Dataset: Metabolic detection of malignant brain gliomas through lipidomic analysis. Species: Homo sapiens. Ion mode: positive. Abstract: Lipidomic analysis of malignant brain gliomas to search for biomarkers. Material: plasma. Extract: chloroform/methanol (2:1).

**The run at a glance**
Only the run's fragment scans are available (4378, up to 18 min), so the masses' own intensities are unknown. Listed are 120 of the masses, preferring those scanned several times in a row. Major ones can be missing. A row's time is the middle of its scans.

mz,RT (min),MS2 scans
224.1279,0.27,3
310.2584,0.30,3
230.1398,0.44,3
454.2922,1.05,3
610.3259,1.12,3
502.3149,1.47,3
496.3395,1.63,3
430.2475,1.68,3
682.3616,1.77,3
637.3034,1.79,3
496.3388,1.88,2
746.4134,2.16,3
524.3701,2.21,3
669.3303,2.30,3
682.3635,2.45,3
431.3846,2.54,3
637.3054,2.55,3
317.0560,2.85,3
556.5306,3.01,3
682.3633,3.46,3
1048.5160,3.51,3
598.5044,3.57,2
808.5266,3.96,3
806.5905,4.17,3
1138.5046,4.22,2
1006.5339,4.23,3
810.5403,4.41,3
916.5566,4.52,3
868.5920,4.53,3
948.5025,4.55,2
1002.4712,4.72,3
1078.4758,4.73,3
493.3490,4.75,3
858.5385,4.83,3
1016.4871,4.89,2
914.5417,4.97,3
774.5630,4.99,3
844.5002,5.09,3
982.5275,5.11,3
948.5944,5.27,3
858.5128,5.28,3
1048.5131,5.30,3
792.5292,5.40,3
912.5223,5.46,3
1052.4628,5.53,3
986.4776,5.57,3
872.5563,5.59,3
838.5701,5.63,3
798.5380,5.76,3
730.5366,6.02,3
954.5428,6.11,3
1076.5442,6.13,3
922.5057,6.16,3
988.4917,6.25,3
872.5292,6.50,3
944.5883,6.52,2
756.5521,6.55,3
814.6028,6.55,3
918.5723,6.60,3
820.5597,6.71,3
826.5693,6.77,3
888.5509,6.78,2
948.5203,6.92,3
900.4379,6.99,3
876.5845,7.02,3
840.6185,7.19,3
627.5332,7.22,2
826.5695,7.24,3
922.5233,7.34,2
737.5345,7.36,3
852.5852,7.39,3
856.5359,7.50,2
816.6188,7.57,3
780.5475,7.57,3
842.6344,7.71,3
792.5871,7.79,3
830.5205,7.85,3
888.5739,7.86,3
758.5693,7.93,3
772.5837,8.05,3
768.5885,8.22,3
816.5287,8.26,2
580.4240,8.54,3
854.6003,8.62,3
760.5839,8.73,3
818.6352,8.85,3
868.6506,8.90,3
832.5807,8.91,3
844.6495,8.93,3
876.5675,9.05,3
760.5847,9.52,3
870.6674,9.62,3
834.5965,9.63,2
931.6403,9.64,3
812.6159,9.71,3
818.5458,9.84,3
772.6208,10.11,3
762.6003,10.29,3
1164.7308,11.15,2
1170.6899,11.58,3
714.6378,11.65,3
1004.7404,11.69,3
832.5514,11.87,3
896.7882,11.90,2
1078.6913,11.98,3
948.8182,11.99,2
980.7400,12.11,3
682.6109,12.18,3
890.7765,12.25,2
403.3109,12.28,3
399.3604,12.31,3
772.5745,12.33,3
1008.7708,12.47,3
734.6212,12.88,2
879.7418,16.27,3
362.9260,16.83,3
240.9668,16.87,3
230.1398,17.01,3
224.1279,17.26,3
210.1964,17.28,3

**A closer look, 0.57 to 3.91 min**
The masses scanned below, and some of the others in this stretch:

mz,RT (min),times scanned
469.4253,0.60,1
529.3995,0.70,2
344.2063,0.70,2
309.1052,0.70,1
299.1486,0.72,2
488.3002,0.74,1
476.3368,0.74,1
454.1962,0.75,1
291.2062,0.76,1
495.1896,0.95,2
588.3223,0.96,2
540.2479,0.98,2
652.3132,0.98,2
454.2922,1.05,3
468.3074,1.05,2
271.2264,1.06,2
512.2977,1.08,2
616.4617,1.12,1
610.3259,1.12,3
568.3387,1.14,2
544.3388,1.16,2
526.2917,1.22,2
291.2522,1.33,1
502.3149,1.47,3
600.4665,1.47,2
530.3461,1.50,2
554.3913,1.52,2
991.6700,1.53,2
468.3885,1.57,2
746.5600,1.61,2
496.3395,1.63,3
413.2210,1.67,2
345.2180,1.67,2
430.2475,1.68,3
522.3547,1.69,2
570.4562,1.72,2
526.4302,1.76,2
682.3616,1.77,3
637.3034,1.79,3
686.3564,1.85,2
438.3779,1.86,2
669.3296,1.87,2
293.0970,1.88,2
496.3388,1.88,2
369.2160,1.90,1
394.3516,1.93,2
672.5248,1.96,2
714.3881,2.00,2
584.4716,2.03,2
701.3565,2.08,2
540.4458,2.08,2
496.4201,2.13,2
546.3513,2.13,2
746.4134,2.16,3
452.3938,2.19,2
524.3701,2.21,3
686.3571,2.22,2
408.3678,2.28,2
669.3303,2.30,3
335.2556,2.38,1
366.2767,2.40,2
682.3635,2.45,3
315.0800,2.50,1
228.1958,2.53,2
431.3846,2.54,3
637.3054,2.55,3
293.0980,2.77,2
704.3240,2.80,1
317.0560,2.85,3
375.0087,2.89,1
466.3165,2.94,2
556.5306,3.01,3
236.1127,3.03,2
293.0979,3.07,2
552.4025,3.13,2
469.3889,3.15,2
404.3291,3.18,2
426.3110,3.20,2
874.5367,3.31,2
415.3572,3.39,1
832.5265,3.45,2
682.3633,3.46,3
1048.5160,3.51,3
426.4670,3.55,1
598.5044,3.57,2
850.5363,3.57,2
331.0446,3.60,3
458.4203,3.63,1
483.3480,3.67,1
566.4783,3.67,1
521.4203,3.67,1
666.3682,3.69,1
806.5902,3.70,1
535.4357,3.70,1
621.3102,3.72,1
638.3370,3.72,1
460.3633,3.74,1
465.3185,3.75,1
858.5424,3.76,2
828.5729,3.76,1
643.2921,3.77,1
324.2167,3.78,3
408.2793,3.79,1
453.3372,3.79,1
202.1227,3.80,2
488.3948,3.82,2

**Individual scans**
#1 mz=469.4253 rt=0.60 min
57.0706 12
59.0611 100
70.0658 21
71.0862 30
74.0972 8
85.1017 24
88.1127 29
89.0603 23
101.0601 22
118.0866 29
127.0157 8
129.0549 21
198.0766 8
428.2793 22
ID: Fragments with one fitting formula: 118.0866 C5H12NO2+, 88.1127 C5H14N+, 85.1017 C6H13+, 71.0862 C5H11+, 59.0611 C2H7N2+. No confident formula. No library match.

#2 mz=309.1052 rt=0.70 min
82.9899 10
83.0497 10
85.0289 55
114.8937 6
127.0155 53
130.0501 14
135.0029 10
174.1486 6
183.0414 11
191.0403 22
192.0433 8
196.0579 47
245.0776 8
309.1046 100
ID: Fragments with one fitting formula: 130.0501 C5H8NO3+, 85.0289 C4H5O2+, 83.0497 C5H7O+. No confident formula. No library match.

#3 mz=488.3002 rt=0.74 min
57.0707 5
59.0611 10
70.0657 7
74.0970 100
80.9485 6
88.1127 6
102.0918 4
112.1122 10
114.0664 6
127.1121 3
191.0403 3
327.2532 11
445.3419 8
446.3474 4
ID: Fragments with one fitting formula: 112.1122 C7H14N+, 88.1127 C5H14N+, 74.0970 C4H12N+, 70.0657 C4H8N+, 59.0611 C2H7N2+. No confident formula. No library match.

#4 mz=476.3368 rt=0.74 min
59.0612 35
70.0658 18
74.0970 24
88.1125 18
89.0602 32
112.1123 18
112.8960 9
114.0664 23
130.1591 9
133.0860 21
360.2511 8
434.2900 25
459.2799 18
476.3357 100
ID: Losses from the precursor: C3H6 to 434.2900. Fragments with one fitting formula: 112.1123 C7H14N+, 89.0602 C4H9O2+, 74.0970 C4H12N+, 70.0658 C4H8N+, 59.0612 C2H7N2+. No confident formula. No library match.

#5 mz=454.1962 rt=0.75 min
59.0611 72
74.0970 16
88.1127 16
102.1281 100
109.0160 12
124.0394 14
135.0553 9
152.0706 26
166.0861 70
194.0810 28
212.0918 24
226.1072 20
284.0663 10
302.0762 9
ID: Fragments with one fitting formula: 102.1281 C6H16N+, 88.1127 C5H14N+, 74.0970 C4H12N+, 59.0611 C2H7N2+. Formula candidates: C24H28N3O6+, score 0.40. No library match.

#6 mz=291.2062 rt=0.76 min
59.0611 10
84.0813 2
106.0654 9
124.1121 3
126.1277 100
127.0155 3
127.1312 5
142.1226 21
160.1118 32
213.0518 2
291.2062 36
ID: Assigned product ions: 160.1118 C11H14N+, 142.1226 C8H16NO+, 126.1277 C8H16N+, 59.0611 C2H7N2+. Likely formula C17H26N2O2 ([M+H]+, ion C17H27N2O2+).

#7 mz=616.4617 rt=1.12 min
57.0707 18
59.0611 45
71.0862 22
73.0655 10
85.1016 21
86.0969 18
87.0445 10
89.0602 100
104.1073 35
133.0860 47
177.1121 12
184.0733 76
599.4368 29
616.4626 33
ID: Losses from the precursor: NH3 to 599.4368. Fragments with one fitting formula: 104.1073 C5H14NO+, 89.0602 C4H9O2+, 85.1016 C6H13+, 71.0862 C5H11+, 59.0611 C2H7N2+. No confident formula. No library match.

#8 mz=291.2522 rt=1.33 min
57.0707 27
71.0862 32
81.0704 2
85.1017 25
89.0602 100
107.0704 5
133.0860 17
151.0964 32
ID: Peaks explained: 151.0964 C6H15O4+, 71.0862 C5H11+. Tentatively 2-[2-(2-decoxyethoxy)ethoxy]ethanol, CCCCCCCCCCOCCOCCOCCO or a related isomer (C16H34O4, [M+H]+). Likely class: Organooxygen compounds.

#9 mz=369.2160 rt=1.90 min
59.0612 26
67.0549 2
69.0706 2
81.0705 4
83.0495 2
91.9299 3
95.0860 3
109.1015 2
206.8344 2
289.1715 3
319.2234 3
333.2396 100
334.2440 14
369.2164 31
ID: Likely formula C19H35ClO3 ([M+Na]+, ion C19H35ClNaO3+).

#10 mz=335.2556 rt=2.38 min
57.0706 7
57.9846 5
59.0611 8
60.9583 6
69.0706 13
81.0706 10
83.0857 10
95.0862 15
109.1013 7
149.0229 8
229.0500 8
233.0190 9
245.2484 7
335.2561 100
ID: Composition C19H36NaO3+; not identified further. Another ion of the same compound would help confirm this.

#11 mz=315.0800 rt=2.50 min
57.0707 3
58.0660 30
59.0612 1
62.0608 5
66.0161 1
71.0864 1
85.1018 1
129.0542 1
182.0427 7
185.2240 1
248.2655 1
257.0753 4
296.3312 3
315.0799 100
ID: Assigned ions: 257.0753 C8H14N2NaO6+, 182.0427 C6H9NNaO4+, 71.0864 C5H11+, 62.0608 C2H8NO+, 58.0660 C3H8N+, 57.0707 C4H9+. EDTA, O=C(O)CN(CCN(CC(=O)O)CC(=O)O)CC(=O)O; C10H16N2O8, [M+Na]+. No standard was run.
Candidates for C10H16N2O8 [M+Na]+, with the chance of each: EDTA, O=C(O)CN(CCN(CC(=O)O)CC(=O)O)CC(=O)O 100% | other 0%

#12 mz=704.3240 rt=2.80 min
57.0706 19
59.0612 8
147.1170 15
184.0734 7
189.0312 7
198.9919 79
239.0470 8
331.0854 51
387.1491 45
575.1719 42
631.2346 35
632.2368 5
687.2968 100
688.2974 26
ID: Fragment formulas: 687.2968 C38H41F2N4O6+, 631.2346 C34H33F2N4O6+, 575.1719 C30H25F2N4O6+, 57.0706 C4H9+. Formula only (level 4): C38H43F2N5O6, [M+H]+.

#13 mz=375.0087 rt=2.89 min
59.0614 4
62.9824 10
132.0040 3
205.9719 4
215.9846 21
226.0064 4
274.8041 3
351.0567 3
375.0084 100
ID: Likely inorganic or metal-containing ion.

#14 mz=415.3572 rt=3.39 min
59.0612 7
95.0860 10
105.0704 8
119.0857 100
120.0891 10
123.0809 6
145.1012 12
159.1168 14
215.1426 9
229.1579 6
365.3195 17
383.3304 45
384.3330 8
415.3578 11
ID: Peaks explained: 383.3304 C27H43O+, 365.3195 C27H41+, 119.0857 C9H11+. Likely formula C28H46O2 ([M+H]+, ion C28H47O2+).
Candidates for C28H46O2 [M+H]+, with the chance of each: COC1CCC2(C)C(=CC(=O)C3C2CCC2(C)C(C(C)CCCC(C)C)CCC32)C1 21% | C=C1CCC(O)CC1=CC=C1CCCC2(C)C1CC(OC)C2C(C)CCCC(C)C 7% | C=C1CCC(O)(OC)CC1=CC=C1CCCC2(C)C1CCC2C(C)CCCC(C)C 5% | other 67%

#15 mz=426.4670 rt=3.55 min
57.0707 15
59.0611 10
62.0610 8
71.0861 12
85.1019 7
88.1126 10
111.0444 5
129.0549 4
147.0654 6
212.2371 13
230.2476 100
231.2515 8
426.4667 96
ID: Fragment formulas: 230.2476 C14H32NO+, 212.2371 C14H30N+, 88.1126 C5H14N+, 71.0861 C5H11+, 62.0610 C2H8NO+, 57.0707 C4H9+. Composition C28H60NO+; not identified further.

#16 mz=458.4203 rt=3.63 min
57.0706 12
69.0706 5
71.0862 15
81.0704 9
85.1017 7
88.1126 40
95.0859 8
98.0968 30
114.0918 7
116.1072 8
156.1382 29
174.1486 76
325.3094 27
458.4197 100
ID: Assigned product ions: 174.1486 C9H20NO2+, 88.1126 C5H14N+. Composition C27H56NO4+; not identified further.
Candidates for C27H55NO4 [M+H]+, with the chance of each: CCCCCCCCCCCCCCCCCC(=O)OC(C)CN(CC(C)O)CC(C)O (in silico) 12% | other 88%

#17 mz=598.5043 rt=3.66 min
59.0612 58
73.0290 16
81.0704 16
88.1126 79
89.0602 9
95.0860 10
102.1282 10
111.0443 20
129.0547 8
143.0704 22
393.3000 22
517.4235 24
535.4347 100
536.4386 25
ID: Peaks explained: 535.4347 C33H59O5+, 517.4235 C33H57O4+, 143.0704 C7H11O3+. Ion formula probably C35H68NO6+.

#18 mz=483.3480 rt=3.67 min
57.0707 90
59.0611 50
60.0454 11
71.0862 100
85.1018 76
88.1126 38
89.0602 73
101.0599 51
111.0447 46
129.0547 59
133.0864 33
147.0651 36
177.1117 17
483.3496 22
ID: Fragments with one fitting formula: 89.0602 C4H9O2+, 85.1018 C6H13+, 71.0862 C5H11+, 59.0611 C2H7N2+, 57.0707 C4H9+. No confident formula. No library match.

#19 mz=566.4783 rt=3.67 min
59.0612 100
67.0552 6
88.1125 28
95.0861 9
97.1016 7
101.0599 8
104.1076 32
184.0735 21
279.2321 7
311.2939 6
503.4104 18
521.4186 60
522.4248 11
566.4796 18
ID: Ion formula probably C34H64NO5+. This spectrum alone may not be enough to confirm it.

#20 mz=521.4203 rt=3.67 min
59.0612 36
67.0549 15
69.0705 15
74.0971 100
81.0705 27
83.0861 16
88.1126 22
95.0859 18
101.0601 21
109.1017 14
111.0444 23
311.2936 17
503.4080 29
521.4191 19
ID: Fragments with one fitting formula: 95.0859 C7H11+, 88.1126 C5H14N+, 81.0705 C6H9+, 74.0971 C4H12N+, 59.0612 C2H7N2+. No confident formula. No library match.

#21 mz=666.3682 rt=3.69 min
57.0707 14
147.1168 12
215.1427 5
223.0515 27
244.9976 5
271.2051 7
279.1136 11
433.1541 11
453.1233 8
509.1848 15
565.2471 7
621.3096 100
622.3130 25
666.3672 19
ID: Fragments with one fitting formula: 147.1168 C11H15+, 57.0707 C4H9+. No confident formula. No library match.

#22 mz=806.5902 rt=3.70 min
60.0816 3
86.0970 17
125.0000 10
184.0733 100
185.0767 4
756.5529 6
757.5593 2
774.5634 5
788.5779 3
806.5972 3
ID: Assigned product ions: 774.5634 C42H81NO9P+, 756.5529 C42H79NO8P+, 125.0000 C2H6O4P+, 86.0970 C5H12N+. A weak lead: PC 35:1;O2, C43H84NO10P, [M+H]+.

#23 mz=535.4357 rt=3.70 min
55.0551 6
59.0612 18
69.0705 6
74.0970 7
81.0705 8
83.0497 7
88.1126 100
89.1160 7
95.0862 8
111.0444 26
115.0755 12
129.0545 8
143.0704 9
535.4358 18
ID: Fragments with one fitting formula: 95.0862 C7H11+, 88.1126 C5H14N+, 81.0705 C6H9+, 74.0970 C4H12N+, 59.0612 C2H7N2+. No confident formula. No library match.

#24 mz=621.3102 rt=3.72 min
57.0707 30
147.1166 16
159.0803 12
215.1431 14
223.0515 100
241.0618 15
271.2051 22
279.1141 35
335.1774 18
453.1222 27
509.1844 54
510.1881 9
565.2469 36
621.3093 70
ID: Fragment formulas: 565.2469 C29H43O7P2+, 509.1844 C25H35O7P2+, 453.1222 C21H27O7P2+, 271.2051 C19H27O+, 147.1166 C11H15+, 57.0707 C4H9+. Composition C33H51O7P2+; not identified further.

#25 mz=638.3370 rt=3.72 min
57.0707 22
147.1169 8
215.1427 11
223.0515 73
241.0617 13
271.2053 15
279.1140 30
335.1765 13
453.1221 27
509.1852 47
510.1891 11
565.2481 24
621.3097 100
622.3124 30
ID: Fragment formulas: 621.3097 C33H51O7P2+, 565.2481 C29H43O7P2+, 509.1852 C25H35O7P2+, 453.1221 C21H27O7P2+, 271.2053 C19H27O+, 57.0707 C4H9+. Ion formula probably C33H54NO7P2+.
Candidates for C33H50O7P2 [M+NH4]+, with the chance of each: CC(C)(C)c1ccc(OP2OCC3(CO2)COP(=O)(Oc2ccc(C(C)(C)C)cc2C(C)(C)C)OC3)c(C(C)(C)C)c1 45% | other 55%

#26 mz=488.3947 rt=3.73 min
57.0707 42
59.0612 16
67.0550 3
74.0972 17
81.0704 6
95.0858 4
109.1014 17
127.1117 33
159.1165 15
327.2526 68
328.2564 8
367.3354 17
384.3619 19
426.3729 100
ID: Assigned product ions: 327.2526 C19H35O4+, 159.1165 C12H15+, 127.1117 C8H15O+, 109.1014 C8H13+, 81.0704 C6H9+, 57.0707 C4H9+. Ion formula probably C27H54NO6+.

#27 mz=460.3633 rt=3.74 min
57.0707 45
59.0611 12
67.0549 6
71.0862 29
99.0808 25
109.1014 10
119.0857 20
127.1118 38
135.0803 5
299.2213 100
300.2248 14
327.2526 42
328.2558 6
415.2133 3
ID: Peaks explained: 327.2526 C19H35O4+, 299.2213 C17H31O4+, 57.0707 C4H9+. Ion formula probably C25H50NO6+.

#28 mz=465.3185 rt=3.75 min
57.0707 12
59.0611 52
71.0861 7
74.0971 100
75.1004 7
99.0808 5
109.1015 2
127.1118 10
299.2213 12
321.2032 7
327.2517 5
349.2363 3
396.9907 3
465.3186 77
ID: Assigned ions: 321.2032 C17H30NaO4+, 127.1118 C8H15O+, 71.0861 C5H11+, 57.0707 C4H9+. Ion formula probably C25H46NaO6+. Some main peaks are unassigned, so the spectrum may be mixed.

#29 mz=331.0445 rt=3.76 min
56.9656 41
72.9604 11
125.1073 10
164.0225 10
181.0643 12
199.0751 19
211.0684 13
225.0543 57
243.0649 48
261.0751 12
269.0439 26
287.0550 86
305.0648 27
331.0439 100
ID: Losses from the precursor: CO2 to 287.0550. Fragments with one fitting formula: 125.1073 C7H13N2+. No confident formula. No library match.

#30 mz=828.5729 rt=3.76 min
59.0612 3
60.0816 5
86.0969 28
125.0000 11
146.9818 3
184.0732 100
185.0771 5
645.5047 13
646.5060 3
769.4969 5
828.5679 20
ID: Elutes with scan 22, and together they fit one molecule, C43H84NO10P, as [M+H]+ there and [M+Na]+ here. The ion is then C43H84NNaO10P+.

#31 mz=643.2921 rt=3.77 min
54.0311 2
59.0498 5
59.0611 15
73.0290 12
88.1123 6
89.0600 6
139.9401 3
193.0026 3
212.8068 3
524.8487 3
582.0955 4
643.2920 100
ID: Ion formula probably C33H50NaO7P2+. Another ion of the same compound would help confirm this.

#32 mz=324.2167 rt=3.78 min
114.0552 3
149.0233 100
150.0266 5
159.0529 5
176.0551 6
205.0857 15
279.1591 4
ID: Tentatively 2-O-(3-methylbutyl) 1-O-pentyl benzene-1,2-dicarboxylate, CCCCCOC(=O)c1ccccc1C(=O)OCCC(C)C or a related isomer (C18H26O4, [M+NH4]+). Likely class: Benzene and substituted derivatives.

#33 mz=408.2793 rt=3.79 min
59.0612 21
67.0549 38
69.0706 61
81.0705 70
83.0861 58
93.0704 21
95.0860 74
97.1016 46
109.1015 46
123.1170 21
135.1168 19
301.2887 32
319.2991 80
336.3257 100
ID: Fragments with one fitting formula: 109.1015 C8H13+, 95.0860 C7H11+, 83.0861 C6H11+, 81.0705 C6H9+, 69.0706 C5H9+. No confident formula. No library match.

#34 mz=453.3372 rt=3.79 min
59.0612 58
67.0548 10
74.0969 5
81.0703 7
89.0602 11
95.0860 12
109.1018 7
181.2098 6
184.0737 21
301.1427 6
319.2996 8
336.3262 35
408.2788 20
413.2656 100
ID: Fragments with one fitting formula: 95.0860 C7H11+, 89.0602 C4H9O2+, 81.0703 C6H9+, 67.0548 C5H7+, 59.0612 C2H7N2+. No confident formula. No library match.

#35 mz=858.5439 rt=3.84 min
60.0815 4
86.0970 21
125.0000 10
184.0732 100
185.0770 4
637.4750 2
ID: Ion formula probably C43H82NNaO12P+. Another ion of the same compound would help confirm this.

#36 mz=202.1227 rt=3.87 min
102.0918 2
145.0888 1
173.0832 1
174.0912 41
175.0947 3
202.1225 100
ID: Losses from the precursor: C2H4 to 174.0912. [M+H]+ of C13H15NO; best candidate, uncertain: 6-ethoxy-2,4-dimethylquinoline, CCOc1ccc2nc(C)cc(C)c2c1.
Candidates for C13H15NO [M+H]+, with the chance of each: 6-ethoxy-2,4-dimethylquinoline, CCOc1ccc2nc(C)cc(C)c2c1 66% | other 34%

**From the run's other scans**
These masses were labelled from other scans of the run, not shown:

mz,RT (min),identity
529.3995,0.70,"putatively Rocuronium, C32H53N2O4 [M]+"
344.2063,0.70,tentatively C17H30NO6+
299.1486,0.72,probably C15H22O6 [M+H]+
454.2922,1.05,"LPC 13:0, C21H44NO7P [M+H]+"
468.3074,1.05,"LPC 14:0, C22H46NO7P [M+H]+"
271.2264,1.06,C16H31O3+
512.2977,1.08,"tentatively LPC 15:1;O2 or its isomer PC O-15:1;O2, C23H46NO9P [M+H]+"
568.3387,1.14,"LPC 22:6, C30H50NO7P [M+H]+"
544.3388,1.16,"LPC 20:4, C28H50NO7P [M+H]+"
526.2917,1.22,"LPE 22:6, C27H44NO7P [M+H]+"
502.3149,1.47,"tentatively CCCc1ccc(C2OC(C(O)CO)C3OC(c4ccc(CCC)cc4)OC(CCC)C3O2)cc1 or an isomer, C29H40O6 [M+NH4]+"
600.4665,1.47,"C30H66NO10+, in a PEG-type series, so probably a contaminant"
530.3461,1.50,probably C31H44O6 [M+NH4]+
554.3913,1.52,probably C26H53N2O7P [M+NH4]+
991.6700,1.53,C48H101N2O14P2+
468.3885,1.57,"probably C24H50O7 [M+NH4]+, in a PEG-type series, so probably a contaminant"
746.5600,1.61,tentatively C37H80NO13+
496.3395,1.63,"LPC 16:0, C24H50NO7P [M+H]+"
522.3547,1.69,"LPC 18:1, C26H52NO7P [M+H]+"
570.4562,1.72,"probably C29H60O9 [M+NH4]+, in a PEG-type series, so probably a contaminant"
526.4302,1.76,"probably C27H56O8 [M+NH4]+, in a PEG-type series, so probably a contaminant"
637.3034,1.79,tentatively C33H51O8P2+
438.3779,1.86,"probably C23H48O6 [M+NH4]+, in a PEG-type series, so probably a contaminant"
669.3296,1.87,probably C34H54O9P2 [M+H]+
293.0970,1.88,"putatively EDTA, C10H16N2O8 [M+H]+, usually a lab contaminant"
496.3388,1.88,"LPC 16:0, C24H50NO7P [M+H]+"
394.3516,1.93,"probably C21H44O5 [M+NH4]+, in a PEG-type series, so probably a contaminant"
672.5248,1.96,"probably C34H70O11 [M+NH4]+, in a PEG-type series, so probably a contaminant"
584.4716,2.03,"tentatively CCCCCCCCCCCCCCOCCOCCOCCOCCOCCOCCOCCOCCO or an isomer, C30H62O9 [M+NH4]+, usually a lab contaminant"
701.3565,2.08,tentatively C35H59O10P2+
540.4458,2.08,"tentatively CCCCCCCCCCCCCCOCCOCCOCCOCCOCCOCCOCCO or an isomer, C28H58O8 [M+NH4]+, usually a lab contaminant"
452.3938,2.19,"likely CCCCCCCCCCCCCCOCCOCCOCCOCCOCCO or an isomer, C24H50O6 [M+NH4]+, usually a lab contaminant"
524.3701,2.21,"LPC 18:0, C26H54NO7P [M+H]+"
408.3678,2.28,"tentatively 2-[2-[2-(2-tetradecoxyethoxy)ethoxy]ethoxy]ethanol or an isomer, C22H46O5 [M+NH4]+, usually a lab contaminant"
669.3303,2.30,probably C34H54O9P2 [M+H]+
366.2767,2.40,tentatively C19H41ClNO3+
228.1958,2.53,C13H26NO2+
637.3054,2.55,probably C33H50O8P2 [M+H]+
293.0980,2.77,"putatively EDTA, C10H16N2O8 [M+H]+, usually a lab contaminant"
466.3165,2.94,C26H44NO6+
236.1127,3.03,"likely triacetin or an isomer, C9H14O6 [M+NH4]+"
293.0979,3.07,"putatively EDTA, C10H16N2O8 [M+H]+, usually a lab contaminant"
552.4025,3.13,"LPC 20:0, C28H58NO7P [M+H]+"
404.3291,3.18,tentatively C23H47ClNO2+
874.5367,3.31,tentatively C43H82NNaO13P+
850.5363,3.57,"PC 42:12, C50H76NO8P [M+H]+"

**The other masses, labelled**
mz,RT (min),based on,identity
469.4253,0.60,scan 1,unknown
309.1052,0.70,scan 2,unknown
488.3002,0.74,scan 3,unknown
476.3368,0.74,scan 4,unknown
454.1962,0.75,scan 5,unknown
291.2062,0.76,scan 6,probably C17H26N2O2 [M+H]+
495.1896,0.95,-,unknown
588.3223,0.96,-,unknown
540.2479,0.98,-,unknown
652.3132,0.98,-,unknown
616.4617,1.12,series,"probably an ethoxylated polymer, in a series with steps of C2H4O"
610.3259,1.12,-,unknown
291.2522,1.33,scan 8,"tentatively 2-[2-(2-decoxyethoxy)ethoxy]ethanol or an isomer, C16H34O4 [M+H]+, usually a lab contaminant"
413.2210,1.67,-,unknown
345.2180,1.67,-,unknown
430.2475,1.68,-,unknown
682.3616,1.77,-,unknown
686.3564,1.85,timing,probably [M+NH4]+ of the molecule that gives 669.3296 (C34H54O9P2)
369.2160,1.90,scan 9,probably C19H35ClO3 [M+Na]+
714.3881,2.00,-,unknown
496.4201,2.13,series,"probably an ethoxylated polymer, in a series with steps of C2H4O"
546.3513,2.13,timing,probably [M+Na]+ of the molecule that gives 524.3701 (LPC 18:0)
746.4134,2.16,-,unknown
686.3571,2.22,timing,probably [M+NH4]+ of the molecule that gives 669.3303 (C34H54O9P2)
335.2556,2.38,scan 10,probably C19H36NaO3+
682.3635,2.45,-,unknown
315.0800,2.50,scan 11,"EDTA, C10H16N2O8 [M+Na]+, usually a lab contaminant"
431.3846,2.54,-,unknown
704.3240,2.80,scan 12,probably C38H43F2N5O6 [M+H]+
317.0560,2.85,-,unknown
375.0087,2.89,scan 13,probably an inorganic or metal-containing ion
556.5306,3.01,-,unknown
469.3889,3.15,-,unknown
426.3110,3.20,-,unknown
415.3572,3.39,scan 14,probably C28H46O2 [M+H]+
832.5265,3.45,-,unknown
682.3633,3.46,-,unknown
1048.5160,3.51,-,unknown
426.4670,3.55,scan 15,C28H60NO+
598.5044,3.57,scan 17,tentatively C35H68NO6+
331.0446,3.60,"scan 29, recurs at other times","unknown (perhaps background, or a peak's tail)"
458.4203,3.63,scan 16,C27H56NO4+
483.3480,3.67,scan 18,unknown
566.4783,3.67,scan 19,tentatively C34H64NO5+
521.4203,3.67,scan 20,unknown
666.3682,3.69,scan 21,unknown
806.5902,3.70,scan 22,"tentatively PC 35:1;O2, C43H84NO10P [M+H]+"
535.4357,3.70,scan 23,unknown
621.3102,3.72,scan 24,C33H51O7P2+
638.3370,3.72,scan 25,tentatively C33H54NO7P2+
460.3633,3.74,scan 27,tentatively C25H50NO6+
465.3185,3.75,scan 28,tentatively C25H46NaO6+ (the spectrum may be mixed)
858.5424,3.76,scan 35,tentatively C43H82NNaO12P+
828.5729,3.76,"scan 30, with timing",probably [M+Na]+ of the molecule that gives 806.5902 (tentatively PC 35:1;O2)
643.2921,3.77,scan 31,tentatively C33H50NaO7P2+
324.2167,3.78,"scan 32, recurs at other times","tentatively 2-O-(3-methylbutyl) 1-O-pentyl benzene-1,2-dicarboxylate or an isomer, C18H26O4 [M+NH4]+, usually a lab contaminant (perhaps background, or a peak's tail)"
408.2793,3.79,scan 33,unknown
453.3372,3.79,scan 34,unknown
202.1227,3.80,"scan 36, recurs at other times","tentatively 6-ethoxy-2,4-dimethylquinoline, C13H15NO [M+H]+ (perhaps background, or a peak's tail)"
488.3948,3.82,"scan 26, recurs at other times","tentatively C27H54NO6+ (perhaps background, or a peak's tail)"

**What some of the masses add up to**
- At 1.87 min, 2 masses probably come from one molecule, C34H54O9P2: 669.3296 [M+H]+ and 686.3564 [M+NH4]+.
- At 2.21 min, 2 masses probably come from one molecule, LPC 18:0 (C26H54NO7P): 524.3701 [M+H]+ and 546.3513 [M+Na]+.
- At 2.30 min, 2 masses probably come from one molecule, C34H54O9P2: 669.3303 [M+H]+ and 686.3571 [M+NH4]+.
- At 3.70 min, 2 masses probably come from one molecule, tentatively PC 35:1;O2 (C43H84NO10P): 806.5902 [M+H]+ and 828.5729 [M+Na]+.